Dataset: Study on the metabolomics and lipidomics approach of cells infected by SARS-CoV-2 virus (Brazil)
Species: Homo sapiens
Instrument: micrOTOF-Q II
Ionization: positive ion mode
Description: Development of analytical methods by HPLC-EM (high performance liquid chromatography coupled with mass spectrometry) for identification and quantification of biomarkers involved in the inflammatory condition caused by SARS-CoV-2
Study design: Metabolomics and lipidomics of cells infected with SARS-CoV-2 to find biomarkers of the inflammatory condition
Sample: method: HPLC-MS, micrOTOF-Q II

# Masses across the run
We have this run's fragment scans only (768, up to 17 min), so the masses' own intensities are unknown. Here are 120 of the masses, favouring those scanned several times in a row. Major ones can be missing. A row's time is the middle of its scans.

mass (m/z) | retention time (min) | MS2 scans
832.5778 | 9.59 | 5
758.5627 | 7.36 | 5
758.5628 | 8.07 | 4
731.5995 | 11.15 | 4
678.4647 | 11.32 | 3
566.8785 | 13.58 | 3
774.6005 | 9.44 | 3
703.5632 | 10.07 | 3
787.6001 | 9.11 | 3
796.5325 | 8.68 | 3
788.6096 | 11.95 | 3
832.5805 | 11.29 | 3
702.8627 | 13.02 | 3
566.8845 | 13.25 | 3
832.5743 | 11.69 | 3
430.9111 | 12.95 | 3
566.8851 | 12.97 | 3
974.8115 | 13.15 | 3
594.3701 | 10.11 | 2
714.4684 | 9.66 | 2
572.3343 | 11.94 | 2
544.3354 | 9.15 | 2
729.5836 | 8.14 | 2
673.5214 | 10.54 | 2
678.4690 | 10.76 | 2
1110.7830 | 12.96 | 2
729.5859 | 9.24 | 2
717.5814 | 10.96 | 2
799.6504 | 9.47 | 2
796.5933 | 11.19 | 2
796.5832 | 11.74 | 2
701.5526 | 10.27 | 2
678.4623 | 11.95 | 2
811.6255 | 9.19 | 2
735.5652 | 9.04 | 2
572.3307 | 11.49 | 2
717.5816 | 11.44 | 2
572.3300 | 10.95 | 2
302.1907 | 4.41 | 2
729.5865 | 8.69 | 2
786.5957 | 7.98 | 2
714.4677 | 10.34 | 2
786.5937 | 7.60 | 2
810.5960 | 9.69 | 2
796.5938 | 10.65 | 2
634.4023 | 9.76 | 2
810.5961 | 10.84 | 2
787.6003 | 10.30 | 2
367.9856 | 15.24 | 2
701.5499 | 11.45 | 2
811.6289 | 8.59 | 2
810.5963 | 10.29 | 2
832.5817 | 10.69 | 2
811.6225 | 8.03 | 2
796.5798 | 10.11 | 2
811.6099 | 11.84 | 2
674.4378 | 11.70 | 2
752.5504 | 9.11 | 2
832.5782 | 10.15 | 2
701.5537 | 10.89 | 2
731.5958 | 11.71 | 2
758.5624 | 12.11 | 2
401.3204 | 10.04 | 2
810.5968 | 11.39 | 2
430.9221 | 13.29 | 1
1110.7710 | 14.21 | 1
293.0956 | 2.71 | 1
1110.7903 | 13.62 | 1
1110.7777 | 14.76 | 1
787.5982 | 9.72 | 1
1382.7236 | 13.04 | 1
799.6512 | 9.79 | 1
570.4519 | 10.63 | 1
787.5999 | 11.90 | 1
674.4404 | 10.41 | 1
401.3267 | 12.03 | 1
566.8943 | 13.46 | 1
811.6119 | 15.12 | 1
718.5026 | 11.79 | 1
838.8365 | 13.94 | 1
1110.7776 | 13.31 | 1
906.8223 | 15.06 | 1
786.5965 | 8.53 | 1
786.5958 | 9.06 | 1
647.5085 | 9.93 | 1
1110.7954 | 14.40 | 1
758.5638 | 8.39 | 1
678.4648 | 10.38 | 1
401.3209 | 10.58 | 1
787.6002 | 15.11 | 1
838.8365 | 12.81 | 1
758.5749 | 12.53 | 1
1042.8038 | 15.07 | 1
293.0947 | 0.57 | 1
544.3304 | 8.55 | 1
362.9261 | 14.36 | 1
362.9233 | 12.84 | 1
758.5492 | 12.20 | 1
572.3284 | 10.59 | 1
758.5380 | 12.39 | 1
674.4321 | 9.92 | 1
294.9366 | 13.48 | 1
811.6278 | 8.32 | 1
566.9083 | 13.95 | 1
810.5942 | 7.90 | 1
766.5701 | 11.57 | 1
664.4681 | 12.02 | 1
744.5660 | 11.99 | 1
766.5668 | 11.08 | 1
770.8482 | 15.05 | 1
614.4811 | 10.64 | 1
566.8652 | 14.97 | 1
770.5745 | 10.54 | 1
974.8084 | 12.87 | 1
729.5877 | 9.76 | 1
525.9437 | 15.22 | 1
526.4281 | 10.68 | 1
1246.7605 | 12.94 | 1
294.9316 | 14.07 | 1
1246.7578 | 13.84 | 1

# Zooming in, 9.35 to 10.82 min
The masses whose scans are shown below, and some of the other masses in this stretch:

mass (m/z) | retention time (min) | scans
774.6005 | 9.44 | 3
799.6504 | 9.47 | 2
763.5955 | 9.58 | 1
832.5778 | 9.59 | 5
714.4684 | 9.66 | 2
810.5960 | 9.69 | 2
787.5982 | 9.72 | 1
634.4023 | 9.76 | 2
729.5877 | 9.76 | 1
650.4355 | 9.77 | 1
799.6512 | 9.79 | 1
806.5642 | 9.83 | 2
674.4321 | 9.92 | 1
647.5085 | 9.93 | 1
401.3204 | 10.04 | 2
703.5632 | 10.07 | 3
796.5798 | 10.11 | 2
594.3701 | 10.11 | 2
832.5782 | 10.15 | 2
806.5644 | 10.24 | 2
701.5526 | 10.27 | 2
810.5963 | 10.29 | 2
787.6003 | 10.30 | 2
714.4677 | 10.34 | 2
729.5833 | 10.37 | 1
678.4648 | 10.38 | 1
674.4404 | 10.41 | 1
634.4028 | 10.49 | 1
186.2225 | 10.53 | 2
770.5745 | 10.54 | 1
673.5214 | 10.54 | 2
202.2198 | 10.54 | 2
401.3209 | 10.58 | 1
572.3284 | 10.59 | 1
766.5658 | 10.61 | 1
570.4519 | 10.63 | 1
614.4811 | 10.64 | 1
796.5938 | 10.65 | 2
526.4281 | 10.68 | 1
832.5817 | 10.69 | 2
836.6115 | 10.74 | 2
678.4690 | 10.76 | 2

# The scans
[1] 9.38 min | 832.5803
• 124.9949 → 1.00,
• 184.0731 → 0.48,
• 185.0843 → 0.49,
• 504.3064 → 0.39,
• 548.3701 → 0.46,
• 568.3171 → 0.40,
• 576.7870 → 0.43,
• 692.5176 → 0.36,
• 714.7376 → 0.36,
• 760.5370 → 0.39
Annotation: Best ion formula, uncertain: C48H83NO8P+.

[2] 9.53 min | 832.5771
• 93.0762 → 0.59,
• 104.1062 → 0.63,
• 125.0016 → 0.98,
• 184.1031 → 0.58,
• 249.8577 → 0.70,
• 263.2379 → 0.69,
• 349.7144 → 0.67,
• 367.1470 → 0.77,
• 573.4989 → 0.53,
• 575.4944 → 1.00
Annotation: Best ion formula, uncertain: C48H83NO8P+. This scan alone may not settle the call.

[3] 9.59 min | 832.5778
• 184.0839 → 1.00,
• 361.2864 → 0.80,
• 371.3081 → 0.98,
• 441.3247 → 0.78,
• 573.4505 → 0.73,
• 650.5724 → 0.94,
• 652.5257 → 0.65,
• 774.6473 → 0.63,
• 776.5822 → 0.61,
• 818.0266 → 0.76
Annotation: Tentatively the lipid PC O-40:8;O (C48H82NO8P, [M+H]+). This scan alone may not settle the call.
Assigned peaks: 573.4505 C36H61O5+

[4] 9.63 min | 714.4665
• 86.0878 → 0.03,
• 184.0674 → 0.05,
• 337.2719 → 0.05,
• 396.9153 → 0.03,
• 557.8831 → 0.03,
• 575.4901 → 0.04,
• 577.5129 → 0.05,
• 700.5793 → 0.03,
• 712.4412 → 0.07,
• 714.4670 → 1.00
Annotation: Best ion formula, uncertain: C38H69NO9P+.

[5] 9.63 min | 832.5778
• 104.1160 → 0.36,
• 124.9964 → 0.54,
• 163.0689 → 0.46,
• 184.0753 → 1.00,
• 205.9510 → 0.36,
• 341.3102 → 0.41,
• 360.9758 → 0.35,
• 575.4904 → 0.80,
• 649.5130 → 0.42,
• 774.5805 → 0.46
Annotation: Best ion formula, uncertain: C46H84NNaO8P+. Another ion of the same compound would help confirm this.

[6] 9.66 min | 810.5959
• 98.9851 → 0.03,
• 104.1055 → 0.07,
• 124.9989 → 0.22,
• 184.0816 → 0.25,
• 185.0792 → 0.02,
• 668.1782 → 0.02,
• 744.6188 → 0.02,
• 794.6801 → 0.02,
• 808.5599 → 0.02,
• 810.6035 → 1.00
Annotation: The ion is C46H85NO8P+.
Assigned peaks: 810.6035 precursor; 185.0792 C9H13O4+; 104.1055 C5H14NO+

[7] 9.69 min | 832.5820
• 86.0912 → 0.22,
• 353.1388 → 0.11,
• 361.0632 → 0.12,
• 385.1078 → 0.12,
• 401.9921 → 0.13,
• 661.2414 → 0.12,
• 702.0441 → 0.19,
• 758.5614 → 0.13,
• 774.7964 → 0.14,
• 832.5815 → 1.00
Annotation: Best ion formula, uncertain: C48H83NO8P+. This scan alone may not settle the call.

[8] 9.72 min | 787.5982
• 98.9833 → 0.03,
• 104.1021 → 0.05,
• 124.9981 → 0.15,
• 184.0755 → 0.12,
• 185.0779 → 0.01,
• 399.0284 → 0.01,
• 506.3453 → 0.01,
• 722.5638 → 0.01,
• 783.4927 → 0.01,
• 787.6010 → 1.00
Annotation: Best ion formula, uncertain: C44H85NO8P+. What was isolated is the M+1 isotope of that ion.

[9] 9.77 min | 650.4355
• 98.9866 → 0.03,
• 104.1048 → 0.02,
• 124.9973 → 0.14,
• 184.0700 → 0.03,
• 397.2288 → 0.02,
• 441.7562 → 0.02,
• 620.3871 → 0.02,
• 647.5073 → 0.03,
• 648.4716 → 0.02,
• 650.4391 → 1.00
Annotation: Best ion formula, uncertain: C33H65NO9P+.

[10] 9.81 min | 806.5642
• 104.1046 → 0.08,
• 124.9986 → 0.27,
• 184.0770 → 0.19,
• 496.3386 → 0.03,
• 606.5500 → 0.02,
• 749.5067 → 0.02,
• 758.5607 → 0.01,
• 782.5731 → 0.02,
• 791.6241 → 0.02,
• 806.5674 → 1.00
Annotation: Probably PC 38:6, C46H80NO8P, as [M+H]+.
Assigned peaks: 806.5674 precursor; 749.5067 C43H74O8P+

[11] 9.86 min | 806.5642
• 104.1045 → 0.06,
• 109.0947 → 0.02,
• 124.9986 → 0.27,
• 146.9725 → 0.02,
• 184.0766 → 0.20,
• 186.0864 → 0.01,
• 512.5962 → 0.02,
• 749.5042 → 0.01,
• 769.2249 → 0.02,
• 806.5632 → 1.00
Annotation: The ion is C46H81NO8P+.
Assigned peaks: 806.5632 precursor; 749.5042 C43H74O8P+

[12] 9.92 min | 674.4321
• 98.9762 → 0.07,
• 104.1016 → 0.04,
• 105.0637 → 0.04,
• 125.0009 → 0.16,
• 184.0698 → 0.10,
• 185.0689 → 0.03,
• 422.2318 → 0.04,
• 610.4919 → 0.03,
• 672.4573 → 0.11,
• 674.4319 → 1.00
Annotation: Probably PS 29:1, C35H66NO10P, as [M+H-H2O]+.

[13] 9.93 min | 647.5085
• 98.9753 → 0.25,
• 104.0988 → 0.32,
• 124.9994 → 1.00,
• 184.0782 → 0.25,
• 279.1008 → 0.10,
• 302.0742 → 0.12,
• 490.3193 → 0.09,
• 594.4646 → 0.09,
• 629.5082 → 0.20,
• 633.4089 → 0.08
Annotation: Likely formula C35H71N2O6P ([M+H]+, ion C35H72N2O6P+).

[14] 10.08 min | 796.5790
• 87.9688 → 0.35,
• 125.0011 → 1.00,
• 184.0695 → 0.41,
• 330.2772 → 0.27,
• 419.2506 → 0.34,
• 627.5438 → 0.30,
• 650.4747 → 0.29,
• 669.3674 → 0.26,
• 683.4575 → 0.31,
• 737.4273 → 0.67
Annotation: Best ion formula, uncertain: C45H83NO8P+.

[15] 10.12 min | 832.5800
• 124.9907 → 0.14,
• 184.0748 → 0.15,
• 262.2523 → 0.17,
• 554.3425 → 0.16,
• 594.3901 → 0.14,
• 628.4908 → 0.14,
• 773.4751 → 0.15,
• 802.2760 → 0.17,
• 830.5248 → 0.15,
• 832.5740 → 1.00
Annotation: Tentatively the lipid PC 40:7 (C48H82NO8P, [M+H]+).

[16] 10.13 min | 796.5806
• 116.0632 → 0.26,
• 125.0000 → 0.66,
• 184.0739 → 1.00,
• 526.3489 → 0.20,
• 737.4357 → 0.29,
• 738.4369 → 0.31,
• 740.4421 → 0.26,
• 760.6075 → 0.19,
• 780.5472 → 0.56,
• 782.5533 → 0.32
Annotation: The ion is C45H83NO8P+.

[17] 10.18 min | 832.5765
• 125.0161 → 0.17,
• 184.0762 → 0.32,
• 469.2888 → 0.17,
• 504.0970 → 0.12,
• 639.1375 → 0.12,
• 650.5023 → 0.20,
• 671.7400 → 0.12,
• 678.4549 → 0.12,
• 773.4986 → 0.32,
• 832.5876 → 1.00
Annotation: The ion is C46H84NNaO8P+. Another ion of the same compound would help confirm this.

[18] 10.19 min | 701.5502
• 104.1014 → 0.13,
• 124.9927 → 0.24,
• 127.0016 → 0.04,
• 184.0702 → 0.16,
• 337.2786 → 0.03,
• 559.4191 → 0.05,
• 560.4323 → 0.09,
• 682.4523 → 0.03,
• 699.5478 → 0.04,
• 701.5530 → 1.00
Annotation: The ion is C39H78N2O6P+. This scan alone may not settle the call.

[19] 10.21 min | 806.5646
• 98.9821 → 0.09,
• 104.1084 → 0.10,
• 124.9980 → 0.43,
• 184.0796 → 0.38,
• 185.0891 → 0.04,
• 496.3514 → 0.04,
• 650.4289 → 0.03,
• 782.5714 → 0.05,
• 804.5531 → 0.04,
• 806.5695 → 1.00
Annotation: The ion is C46H81NO8P+. This scan alone may not settle the call.

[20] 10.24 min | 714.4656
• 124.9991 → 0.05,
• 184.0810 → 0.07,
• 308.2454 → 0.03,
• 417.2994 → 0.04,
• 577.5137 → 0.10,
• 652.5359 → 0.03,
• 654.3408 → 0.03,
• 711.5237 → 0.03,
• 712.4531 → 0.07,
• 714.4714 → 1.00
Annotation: Best ion formula, uncertain: C38H69NO9P+. This scan alone may not settle the call.

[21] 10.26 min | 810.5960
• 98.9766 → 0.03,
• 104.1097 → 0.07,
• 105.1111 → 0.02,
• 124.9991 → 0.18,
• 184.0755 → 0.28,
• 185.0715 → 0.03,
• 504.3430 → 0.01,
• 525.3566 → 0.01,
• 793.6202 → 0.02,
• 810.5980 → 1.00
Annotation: Likely formula C46H84NO8P ([M+H]+, ion C46H85NO8P+).
Assigned peaks: 810.5980 precursor; 504.3430 C26H51NO6P+; 184.0755 C12H10NO+

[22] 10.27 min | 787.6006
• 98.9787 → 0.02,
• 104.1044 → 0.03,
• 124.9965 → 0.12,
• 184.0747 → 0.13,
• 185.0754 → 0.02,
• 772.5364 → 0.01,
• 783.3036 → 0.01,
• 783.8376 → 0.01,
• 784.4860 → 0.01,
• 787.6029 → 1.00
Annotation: Best ion formula, uncertain: C44H85NO8P+. What was isolated is the M+1 isotope of that ion.

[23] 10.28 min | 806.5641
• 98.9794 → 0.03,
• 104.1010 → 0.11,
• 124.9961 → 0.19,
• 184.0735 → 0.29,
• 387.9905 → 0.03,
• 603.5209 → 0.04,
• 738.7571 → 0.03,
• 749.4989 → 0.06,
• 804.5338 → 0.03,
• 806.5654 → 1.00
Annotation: Likely formula C46H80NO8P ([M+H]+, ion C46H81NO8P+). Class: Glycerophospholipids.
Assigned peaks: 806.5654 precursor; 749.4989 C42H72NO8P+•

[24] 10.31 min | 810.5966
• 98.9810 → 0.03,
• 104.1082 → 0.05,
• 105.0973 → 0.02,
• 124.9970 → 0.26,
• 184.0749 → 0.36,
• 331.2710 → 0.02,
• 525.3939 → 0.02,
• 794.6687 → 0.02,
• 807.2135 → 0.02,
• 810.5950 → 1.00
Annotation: Likely formula C46H84NO8P ([M+H]+, ion C46H85NO8P+). Class: Glycerophospholipids. This scan alone may not settle the call.
Assigned peaks: 810.5950 precursor; 184.0749 C12H10NO+

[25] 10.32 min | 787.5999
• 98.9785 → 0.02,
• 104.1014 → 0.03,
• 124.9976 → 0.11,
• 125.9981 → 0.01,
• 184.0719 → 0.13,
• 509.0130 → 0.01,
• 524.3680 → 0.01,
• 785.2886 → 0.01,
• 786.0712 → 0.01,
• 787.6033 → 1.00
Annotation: The ion is C44H85NO8P+. What was isolated is the M+1 isotope of that ion.

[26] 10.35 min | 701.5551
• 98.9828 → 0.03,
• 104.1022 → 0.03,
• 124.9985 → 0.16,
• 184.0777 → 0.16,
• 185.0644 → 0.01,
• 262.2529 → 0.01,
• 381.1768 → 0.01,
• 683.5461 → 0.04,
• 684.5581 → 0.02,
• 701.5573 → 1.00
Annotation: The ion is C39H78N2O6P+.
Assigned peaks: 701.5573 precursor; 683.5461 C39H76N2O5P+; 262.2529 C18H32N+; 98.9828 H4O4P+

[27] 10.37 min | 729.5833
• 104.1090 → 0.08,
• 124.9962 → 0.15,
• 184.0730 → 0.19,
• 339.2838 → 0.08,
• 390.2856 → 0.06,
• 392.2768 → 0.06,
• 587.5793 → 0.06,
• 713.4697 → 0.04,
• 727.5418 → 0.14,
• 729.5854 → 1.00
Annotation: Level 3: SM 36:2;O2 | C41H81N2O6P | [M+H]+. Sum composition; the individual chains are not resolved.
Assigned peaks: 729.5854 precursor; 184.0730 C5H15NO4P+

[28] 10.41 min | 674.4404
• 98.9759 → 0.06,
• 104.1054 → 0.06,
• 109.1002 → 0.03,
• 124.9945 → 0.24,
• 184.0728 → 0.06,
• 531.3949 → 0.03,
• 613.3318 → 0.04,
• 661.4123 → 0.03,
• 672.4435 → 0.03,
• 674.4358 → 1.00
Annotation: Small ions: 109.1002 C8H13+, 104.1054 C5H14NO+. Possible markers: 104.1054 (choline).

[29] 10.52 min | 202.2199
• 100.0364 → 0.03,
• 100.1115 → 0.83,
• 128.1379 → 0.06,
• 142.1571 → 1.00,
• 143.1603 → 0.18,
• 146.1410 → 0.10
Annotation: Unassigned.

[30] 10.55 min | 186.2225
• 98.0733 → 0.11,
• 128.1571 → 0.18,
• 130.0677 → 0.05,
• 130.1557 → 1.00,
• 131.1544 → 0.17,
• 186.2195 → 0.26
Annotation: Best ion formula, uncertain: C12H28N+. Some main peaks are unassigned, so the spectrum may be mixed.

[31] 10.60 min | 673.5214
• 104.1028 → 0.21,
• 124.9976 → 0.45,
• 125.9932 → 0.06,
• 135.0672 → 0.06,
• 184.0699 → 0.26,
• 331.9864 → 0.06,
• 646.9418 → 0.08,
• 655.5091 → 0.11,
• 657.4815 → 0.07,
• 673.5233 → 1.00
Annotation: Likely formula C37H73N2O6P ([M+H]+, ion C37H74N2O6P+).

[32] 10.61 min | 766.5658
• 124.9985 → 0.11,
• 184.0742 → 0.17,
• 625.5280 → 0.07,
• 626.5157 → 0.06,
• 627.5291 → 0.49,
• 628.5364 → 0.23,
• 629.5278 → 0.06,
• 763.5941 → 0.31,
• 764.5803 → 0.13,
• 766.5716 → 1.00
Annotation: Tentatively the lipid PC O-36:4;O (C44H82NO8P, [M+H-H2O]+).
Assigned peaks: 766.5716 precursor; 628.5364 C37H75NO4P+; 627.5291 C41H71O4+; 625.5280 C38H74O4P+

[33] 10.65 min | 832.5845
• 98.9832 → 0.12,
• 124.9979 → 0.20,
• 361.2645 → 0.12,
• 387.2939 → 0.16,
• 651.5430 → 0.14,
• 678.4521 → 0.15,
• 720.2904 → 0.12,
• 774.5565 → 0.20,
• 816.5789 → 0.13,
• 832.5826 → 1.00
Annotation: Best ion formula, uncertain: C48H83NO8P+. This scan alone may not settle the call.

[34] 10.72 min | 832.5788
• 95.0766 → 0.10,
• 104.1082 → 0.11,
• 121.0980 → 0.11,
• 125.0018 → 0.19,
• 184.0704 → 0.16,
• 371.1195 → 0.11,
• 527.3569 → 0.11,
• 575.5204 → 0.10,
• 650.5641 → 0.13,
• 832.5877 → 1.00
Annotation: phosphatidylcholine; PC 40:7; C48H82NO8P; [M+H]+.

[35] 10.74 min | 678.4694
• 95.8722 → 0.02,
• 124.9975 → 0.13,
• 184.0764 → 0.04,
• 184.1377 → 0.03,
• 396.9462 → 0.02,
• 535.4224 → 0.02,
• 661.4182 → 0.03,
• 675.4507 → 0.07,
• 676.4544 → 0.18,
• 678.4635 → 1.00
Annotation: Best ion formula, uncertain: C35H69NO9P+. This scan alone may not settle the call.

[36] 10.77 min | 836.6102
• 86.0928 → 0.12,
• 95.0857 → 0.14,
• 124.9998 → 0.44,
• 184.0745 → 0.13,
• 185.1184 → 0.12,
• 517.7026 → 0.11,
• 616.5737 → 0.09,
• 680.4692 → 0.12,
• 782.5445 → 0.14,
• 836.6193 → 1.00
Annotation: Likely formula C48H86NO8P ([M+H]+, ion C48H87NO8P+).
Assigned peaks: 836.6193 precursor; 680.4692 C39H69O7P+•; 185.1184 C13H15N+•; 95.0857 C7H11+

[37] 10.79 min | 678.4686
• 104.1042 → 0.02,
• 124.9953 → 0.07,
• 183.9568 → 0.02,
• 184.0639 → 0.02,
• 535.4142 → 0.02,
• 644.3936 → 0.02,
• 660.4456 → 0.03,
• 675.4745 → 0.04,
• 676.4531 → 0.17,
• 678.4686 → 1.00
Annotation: Best ion formula, uncertain: C35H69NO9P+. This scan alone may not settle the call.

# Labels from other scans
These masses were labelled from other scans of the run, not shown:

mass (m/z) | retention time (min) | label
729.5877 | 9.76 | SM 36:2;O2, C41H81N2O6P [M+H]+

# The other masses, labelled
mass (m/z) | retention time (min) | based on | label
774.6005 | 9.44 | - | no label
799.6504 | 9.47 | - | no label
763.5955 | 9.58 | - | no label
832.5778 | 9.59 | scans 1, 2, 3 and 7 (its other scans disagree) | tentatively PC O-40:8;O, C48H82NO8P [M+H]+
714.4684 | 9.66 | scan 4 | tentatively C38H69NO9P+
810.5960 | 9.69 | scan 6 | C46H85NO8P+
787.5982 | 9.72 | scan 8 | perhaps an isotope peak of C44H85NO8P+
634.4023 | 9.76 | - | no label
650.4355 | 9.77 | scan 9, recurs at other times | tentatively C33H65NO9P+ (perhaps background, or a peak's tail)
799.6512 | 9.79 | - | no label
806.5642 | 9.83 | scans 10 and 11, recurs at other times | likely PC 38:6, C46H80NO8P [M+H]+ (perhaps background, or a peak's tail)
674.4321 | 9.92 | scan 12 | likely PS 29:1, C35H66NO10P [M+H-H2O]+
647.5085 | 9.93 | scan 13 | probably C35H71N2O6P [M+H]+
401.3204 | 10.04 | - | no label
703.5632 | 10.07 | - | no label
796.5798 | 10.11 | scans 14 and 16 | tentatively C45H83NO8P+
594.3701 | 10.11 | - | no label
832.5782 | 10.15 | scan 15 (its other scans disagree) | tentatively PC 40:7, C48H82NO8P [M+H]+
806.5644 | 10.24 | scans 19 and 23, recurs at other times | probably C46H80NO8P [M+H]+ (perhaps background, or a peak's tail)
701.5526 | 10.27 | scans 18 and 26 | probably C39H78N2O6P+
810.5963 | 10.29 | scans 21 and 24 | probably C46H84NO8P [M+H]+
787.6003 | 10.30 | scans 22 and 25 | perhaps an isotope peak of C44H85NO8P+
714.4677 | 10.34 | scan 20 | tentatively C38H69NO9P+
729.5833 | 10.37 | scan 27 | SM 36:2;O2, C41H81N2O6P [M+H]+
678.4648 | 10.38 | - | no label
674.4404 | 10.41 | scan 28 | no label
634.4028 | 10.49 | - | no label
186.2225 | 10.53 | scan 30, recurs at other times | tentatively C12H28N+ (the spectrum may be mixed) (perhaps background, or a peak's tail)
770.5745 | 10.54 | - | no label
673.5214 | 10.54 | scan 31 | probably C37H73N2O6P [M+H]+
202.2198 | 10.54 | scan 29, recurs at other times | no label (perhaps background, or a peak's tail)
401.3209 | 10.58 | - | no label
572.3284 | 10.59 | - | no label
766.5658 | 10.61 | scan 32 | tentatively PC O-36:4;O, C44H82NO8P [M+H-H2O]+
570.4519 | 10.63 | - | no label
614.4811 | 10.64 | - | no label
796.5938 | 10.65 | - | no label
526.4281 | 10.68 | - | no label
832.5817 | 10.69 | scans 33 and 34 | PC 40:7, C48H82NO8P [M+H]+
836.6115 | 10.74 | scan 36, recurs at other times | probably C48H86NO8P [M+H]+ (perhaps background, or a peak's tail)
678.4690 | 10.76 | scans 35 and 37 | tentatively C35H69NO9P+